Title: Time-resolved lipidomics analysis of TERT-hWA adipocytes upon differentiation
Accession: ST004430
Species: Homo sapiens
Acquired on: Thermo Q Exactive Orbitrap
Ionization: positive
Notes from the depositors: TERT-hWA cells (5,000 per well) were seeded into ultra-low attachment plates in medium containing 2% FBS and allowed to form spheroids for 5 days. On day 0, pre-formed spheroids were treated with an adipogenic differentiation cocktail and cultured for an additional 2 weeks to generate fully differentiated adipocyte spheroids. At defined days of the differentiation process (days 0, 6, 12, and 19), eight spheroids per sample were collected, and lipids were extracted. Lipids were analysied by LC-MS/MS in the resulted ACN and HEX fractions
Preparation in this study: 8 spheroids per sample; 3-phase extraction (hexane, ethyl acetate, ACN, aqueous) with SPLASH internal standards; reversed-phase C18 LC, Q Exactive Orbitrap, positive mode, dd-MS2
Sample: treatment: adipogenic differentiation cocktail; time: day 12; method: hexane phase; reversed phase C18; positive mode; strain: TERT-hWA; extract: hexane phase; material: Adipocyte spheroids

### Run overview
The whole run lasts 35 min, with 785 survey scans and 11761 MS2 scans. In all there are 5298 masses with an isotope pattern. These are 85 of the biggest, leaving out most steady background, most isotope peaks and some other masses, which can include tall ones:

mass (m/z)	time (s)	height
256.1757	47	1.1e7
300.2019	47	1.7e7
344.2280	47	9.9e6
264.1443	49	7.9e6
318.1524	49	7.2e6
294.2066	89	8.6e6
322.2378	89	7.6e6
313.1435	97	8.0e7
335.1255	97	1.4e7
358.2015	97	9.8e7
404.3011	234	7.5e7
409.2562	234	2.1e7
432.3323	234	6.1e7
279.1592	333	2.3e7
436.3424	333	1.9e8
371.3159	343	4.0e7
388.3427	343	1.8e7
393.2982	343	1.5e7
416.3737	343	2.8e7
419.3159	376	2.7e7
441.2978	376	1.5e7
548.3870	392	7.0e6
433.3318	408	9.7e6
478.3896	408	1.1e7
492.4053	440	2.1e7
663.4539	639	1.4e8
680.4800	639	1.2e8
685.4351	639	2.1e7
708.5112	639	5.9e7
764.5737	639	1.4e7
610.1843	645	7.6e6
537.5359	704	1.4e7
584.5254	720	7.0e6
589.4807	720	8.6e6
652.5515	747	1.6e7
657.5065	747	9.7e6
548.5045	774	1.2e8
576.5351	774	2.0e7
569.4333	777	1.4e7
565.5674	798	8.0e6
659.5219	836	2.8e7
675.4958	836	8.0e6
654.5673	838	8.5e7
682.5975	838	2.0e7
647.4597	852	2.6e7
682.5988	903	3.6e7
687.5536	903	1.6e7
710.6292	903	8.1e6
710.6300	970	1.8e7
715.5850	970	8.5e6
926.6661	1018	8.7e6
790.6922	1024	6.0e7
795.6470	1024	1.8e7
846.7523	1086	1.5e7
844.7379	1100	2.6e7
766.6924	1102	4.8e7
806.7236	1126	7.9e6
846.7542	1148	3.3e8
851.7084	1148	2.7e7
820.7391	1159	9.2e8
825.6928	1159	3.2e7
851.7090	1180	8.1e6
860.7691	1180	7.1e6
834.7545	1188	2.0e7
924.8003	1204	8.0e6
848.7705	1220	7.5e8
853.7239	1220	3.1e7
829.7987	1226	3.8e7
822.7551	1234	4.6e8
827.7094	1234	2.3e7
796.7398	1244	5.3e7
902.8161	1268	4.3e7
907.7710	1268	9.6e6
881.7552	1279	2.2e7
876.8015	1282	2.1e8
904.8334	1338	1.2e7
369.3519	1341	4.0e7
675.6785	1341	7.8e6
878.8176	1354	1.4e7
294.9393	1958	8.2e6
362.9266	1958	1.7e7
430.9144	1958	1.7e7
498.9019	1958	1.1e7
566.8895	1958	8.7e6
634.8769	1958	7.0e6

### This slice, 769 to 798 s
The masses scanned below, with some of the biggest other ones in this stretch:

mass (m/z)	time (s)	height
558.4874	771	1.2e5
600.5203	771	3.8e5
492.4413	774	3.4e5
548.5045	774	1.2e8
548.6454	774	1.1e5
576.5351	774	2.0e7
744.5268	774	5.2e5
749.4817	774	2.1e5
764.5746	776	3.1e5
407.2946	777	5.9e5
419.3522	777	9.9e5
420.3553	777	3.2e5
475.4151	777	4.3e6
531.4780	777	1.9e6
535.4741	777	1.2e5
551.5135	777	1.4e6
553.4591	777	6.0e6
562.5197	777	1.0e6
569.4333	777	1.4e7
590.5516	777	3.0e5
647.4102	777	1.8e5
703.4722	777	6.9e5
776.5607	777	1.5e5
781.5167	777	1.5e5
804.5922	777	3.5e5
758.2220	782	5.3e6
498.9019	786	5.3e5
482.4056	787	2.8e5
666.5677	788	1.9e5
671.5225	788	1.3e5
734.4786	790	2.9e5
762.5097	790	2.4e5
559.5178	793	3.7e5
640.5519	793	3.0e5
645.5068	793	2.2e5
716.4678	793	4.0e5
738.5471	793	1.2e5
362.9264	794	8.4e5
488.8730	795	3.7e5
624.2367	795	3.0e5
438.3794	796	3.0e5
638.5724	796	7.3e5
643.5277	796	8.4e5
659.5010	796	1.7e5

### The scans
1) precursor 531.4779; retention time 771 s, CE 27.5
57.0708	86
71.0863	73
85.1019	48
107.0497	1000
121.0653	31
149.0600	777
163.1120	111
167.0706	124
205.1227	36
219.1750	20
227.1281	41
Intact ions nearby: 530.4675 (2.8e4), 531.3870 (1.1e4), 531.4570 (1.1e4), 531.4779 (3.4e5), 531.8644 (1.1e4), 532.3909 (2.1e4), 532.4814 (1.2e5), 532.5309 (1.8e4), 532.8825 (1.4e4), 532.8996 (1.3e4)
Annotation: [M+H]+ of C35H62O3; probably Irganox 1076, CCCCCCCCCCCCCCCCCCOC(=O)CCc1cc(C(C)(C)C)c(O)c(C(C)(C)C)c1 or a near isomer. Class: Fatty Acyls.
Fragment ions: 57.0708 = C4H9+ | 71.0863 = C5H11+ | 85.1019 = C6H13+ | 107.0497 = C7H7O+ | 149.0600 = C9H9O2+ | 163.1120 = C11H15O+ | 167.0706 = C9H11O3+

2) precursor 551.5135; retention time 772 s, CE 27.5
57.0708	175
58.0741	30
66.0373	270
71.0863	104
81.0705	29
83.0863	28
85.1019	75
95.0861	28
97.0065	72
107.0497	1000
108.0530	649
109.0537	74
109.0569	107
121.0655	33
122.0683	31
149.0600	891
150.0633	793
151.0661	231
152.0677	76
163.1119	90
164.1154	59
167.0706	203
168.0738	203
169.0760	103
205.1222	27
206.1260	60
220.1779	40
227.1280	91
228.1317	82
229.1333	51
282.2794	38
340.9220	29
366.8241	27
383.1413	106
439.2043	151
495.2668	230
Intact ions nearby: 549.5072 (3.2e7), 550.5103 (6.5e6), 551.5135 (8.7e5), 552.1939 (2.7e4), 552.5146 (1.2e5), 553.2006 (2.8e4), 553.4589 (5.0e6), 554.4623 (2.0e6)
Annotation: Fragments with one fitting formula: 107.0497 C7H7O+, 85.1019 C6H13+, 71.0863 C5H11+, 57.0708 C4H9+. No formula scored well. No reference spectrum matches.

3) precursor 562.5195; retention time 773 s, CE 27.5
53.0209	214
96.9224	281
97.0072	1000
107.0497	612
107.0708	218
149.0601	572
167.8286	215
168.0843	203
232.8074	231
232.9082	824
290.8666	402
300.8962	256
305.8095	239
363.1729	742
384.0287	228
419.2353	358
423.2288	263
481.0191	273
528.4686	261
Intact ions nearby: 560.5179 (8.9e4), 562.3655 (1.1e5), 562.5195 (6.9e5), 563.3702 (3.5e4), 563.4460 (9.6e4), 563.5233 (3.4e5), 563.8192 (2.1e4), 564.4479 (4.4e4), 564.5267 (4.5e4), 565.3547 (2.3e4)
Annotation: Likely formula C36H64O3 ([M+NH4]+, ion C36H68NO3+). Much of the strong signal is not assigned to this ion.

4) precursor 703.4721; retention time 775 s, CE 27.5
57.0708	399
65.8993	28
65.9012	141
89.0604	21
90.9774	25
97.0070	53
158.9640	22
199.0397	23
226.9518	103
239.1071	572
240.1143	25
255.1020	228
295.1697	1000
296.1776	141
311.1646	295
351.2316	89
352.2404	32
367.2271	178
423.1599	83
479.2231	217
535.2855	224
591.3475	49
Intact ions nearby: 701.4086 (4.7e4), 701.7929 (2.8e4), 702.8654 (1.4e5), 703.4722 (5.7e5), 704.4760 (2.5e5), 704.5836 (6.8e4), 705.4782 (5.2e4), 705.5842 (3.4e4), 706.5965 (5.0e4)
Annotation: Fragments with one fitting formula: 57.0708 C4H9+. No formula scored well. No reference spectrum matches.

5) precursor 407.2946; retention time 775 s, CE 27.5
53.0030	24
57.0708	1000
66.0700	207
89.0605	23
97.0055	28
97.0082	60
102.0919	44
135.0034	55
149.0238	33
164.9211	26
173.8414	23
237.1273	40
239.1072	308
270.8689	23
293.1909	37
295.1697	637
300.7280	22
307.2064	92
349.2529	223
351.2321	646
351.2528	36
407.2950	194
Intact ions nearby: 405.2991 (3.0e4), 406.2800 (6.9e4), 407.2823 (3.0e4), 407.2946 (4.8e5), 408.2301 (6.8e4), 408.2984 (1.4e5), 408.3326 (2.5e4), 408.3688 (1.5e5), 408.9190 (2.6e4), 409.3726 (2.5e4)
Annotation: Best ion formula, uncertain: C28H39O2+. A better scan would help confirm this.
Fragment ions: 57.0708 = C4H9+ | 239.1072 = C16H15O2+ | 295.1697 = C20H23O2+ | 307.2064 = C22H27O+ | 349.2529 = C25H33O+ | 351.2321 = C24H31O2+ | 407.2950 = C28H39O2+ precursor
Chance of each structure for C28H38O2 [M+H]+: CC(C)(C)c1cc2c(c(-c3c(O)c(C(C)(C)C)cc4c3CCCC4)c1O)CCCC2 (0.17) | CC(C)=CC1=CC(=C2C=C(C(C)(C)C)C(=O)C(C(C)(C)C)=C2)C=C(C(C)(C)C)C1=O (0.03) | something else (0.80)

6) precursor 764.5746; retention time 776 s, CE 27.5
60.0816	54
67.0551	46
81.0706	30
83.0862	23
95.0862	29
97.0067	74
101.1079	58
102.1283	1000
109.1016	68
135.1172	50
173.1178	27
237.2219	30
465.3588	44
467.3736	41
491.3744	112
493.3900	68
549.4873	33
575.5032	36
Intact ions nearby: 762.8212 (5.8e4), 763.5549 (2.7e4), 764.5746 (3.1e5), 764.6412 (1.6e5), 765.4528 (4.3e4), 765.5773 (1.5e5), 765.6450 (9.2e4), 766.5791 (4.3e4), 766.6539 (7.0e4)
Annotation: Fragments with one fitting formula: 135.1172 C10H15+, 109.1016 C8H13+, 102.1283 C6H16N+, 101.1079 C5H13N2+, 60.0816 C3H10N+. No formula scored well. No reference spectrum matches.

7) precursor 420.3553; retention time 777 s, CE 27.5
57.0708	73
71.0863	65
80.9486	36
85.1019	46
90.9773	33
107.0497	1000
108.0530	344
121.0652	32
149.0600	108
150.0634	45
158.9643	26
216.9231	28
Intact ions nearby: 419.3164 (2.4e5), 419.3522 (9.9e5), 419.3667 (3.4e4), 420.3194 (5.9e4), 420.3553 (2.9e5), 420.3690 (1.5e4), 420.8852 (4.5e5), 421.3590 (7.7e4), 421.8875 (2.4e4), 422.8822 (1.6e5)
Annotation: [M+H]+ of C27H46O3; a weak lead is decyl 3-(3,5-ditert-butyl-4-hydroxyphenyl)propanoate, CCCCCCCCCCOC(=O)CCc1cc(C(C)(C)C)c(O)c(C(C)(C)C)c1 or something close to it. Class: Fatty Acyls. What was isolated is the M+1 isotope of that ion.

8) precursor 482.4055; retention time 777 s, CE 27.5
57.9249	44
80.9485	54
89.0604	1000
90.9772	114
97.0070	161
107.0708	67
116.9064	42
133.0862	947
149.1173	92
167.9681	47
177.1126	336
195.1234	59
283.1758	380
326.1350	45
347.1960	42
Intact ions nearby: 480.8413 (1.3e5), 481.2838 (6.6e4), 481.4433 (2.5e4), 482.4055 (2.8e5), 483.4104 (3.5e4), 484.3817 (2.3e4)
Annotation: Likely formula C25H52O7 ([M+NH4]+, ion C25H56NO7+). Class: Organooxygen compounds.
Fragment ions: 107.0708 = C4H11O3+ | 149.1173 = C7H17O3+ | 195.1234 = C8H19O5+ | 283.1758 = C12H27O7+
Chance of each structure for C25H52O7 [M+NH4]+: CCCCCCCCCCCCCOCCOCCOCCOCCOCCOCCO (0.27) | CCCCCCCCCCCC(C)OCCOCCOCCOCCOCCOCCO (in silico) (0.08) | something else (0.65)

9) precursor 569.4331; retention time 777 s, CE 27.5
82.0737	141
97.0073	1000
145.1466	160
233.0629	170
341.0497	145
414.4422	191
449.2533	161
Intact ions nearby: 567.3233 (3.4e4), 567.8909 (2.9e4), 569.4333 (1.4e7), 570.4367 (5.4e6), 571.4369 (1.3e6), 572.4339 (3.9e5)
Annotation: Comes out with scan 1, and together they fit one molecule, C35H62O3, as [M+H]+ there and [M+K]+ here. So this ion is probably C35H62KO3+.

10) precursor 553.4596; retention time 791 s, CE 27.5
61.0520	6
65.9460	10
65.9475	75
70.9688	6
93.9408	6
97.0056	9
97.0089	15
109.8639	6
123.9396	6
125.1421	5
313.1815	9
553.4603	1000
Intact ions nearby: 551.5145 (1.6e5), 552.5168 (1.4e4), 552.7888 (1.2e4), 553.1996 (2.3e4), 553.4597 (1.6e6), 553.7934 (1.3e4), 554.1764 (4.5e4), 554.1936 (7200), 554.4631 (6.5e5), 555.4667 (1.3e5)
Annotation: This mass peaks at the same time as that of scan 1, and together they fit one molecule, C35H62O3, as [M+H]+ there and [M+Na]+ here. That would make the ion C35H62NaO3+.

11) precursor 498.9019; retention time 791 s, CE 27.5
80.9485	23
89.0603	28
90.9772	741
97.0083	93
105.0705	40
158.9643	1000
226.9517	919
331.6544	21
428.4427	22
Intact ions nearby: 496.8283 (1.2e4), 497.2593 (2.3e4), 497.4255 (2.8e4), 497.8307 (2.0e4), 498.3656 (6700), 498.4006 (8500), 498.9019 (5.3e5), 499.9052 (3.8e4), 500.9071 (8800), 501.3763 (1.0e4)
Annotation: Likely salt cluster ion.

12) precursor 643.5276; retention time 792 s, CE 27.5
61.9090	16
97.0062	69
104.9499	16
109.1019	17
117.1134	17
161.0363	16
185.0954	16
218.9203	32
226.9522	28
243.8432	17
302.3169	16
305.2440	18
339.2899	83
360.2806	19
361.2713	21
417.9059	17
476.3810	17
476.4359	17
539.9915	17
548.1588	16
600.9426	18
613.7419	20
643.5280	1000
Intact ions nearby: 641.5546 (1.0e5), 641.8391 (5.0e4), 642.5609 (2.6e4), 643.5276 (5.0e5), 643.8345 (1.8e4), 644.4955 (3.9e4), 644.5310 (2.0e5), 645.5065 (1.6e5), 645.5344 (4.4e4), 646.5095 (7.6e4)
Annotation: The ion is C39H72NaO5+. This ion alone may not settle the call.

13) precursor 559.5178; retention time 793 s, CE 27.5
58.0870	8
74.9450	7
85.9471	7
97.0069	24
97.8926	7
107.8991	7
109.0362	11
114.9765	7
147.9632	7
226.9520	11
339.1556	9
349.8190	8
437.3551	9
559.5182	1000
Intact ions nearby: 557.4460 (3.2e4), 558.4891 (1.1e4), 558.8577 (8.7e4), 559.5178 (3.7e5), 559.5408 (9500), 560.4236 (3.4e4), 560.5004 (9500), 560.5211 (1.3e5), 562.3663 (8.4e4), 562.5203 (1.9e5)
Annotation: The ion is C34H68N2NaO2+. This ion alone may not settle the call.

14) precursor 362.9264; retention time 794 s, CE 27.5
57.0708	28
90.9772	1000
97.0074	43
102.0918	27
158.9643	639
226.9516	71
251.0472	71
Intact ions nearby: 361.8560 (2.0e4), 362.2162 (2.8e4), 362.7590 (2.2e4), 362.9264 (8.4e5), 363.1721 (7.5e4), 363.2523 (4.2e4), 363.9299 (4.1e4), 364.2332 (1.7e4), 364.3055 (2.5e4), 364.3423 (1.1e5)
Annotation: Likely salt cluster ion.

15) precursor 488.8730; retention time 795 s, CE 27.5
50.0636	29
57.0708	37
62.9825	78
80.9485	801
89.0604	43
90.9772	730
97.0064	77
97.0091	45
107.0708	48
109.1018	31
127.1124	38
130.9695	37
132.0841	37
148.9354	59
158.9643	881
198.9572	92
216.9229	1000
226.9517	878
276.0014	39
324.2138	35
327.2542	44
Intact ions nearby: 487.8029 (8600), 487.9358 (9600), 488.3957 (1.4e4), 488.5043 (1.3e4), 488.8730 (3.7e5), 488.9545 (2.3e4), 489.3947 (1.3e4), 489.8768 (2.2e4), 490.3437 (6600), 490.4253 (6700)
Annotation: Likely inorganic or metal-containing ion.

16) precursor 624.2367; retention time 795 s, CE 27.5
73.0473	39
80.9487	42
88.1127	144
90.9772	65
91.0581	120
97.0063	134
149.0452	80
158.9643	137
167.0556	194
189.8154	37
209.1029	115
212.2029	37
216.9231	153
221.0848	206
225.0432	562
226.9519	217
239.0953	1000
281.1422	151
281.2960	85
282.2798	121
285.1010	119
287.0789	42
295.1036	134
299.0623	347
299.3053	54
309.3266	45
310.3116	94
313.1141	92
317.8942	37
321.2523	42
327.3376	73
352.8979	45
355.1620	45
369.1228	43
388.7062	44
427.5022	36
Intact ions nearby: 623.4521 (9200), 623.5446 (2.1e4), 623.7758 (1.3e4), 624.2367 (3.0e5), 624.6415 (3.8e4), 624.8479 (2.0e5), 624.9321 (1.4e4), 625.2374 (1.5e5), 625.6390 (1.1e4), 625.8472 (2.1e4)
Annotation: Likely siloxane background ion.

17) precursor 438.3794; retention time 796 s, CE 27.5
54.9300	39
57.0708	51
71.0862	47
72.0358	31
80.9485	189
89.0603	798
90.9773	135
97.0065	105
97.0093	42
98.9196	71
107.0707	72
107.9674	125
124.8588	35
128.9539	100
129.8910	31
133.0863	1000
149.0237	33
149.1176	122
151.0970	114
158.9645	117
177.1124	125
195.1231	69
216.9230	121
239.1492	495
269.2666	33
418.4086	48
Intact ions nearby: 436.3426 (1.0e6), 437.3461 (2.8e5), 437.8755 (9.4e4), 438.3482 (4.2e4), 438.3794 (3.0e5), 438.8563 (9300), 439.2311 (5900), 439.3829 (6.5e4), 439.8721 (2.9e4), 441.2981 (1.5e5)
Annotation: Likely formula C23H48O6 ([M+NH4]+, ion C23H52NO6+). Class: Organooxygen compounds.
Fragment ions: 57.0708 = C4H9+ | 71.0862 = C5H11+ | 107.0707 = C4H11O3+ | 149.1176 = C7H17O3+ | 151.0970 = C6H15O4+ | 195.1231 = C8H19O5+ | 239.1492 = C10H23O6+

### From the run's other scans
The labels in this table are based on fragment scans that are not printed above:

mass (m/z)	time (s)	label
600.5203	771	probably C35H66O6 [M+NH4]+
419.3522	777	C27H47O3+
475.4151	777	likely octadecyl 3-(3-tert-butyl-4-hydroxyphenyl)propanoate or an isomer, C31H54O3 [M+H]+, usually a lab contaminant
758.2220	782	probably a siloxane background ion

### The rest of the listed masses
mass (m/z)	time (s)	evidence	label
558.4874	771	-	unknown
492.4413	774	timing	probably [M+NH4]+ of the molecule that gives 475.4151 (C31H54O3), usually a lab contaminant
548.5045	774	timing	probably [M+NH4]+ of the molecule that gives 531.4780 (likely Irganox 1076 or an isomer), usually a lab contaminant
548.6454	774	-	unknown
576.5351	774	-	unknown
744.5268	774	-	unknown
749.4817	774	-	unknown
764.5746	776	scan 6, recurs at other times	unknown (perhaps background, or a peak's tail)
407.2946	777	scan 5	tentatively C28H39O2+
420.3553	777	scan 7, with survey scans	probably an isotope peak of 419.3522
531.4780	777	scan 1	likely Irganox 1076 or an isomer, C35H62O3 [M+H]+, usually a lab contaminant
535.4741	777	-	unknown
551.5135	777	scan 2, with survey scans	probably an isotope peak of 548.5045
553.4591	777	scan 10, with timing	probably [M+Na]+ of the molecule that gives 531.4780 (likely Irganox 1076 or an isomer), usually a lab contaminant
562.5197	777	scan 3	probably C36H64O3 [M+NH4]+ (the spectrum may be mixed)
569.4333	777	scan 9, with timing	probably [M+K]+ of the molecule that gives 531.4780 (likely Irganox 1076 or an isomer), usually a lab contaminant
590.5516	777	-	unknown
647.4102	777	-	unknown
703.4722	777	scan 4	unknown
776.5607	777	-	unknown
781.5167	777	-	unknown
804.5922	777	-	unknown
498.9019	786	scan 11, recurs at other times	probably a salt cluster ion (perhaps background, or a peak's tail)
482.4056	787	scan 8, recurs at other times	probably C25H52O7 [M+NH4]+ (perhaps background, or a peak's tail)
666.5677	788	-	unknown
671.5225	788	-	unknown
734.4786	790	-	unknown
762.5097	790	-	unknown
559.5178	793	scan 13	probably C34H68N2NaO2+
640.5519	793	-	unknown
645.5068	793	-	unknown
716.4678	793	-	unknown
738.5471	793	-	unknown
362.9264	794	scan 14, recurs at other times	probably a salt cluster ion (perhaps background, or a peak's tail)
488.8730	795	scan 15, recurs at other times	probably an inorganic or metal-containing ion (perhaps background, or a peak's tail)
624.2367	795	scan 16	probably a siloxane background ion
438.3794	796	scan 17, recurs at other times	probably C23H48O6 [M+NH4]+ (perhaps background, or a peak's tail)
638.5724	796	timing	probably [M+NH4]+ of the molecule that gives 643.5277 (C39H72O5)
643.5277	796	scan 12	probably C39H72NaO5+, which with 638.5724 and 659.5010 fits [M+Na]+ of C39H72O5
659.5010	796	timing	probably [M+K]+ of the molecule that gives 643.5277 (C39H72O5)

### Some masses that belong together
- At 777 s, 4 masses probably come from one molecule, likely Irganox 1076 or an isomer (C35H62O3), usually a lab contaminant: 531.4780 [M+H]+, 553.4591 [M+Na]+, 548.5045 [M+NH4]+ and 569.4333 [M+K]+.
- At 777 s, 2 masses probably come from one molecule, likely octadecyl 3-(3-tert-butyl-4-hydroxyphenyl)propanoate or an isomer (C31H54O3), usually a lab contaminant: 475.4151 [M+H]+ and 492.4413 [M+NH4]+.
- At 796 s, 3 masses probably come from one molecule, C39H72O5: 643.5277 [M+Na]+, 638.5724 [M+NH4]+ and 659.5010 [M+K]+.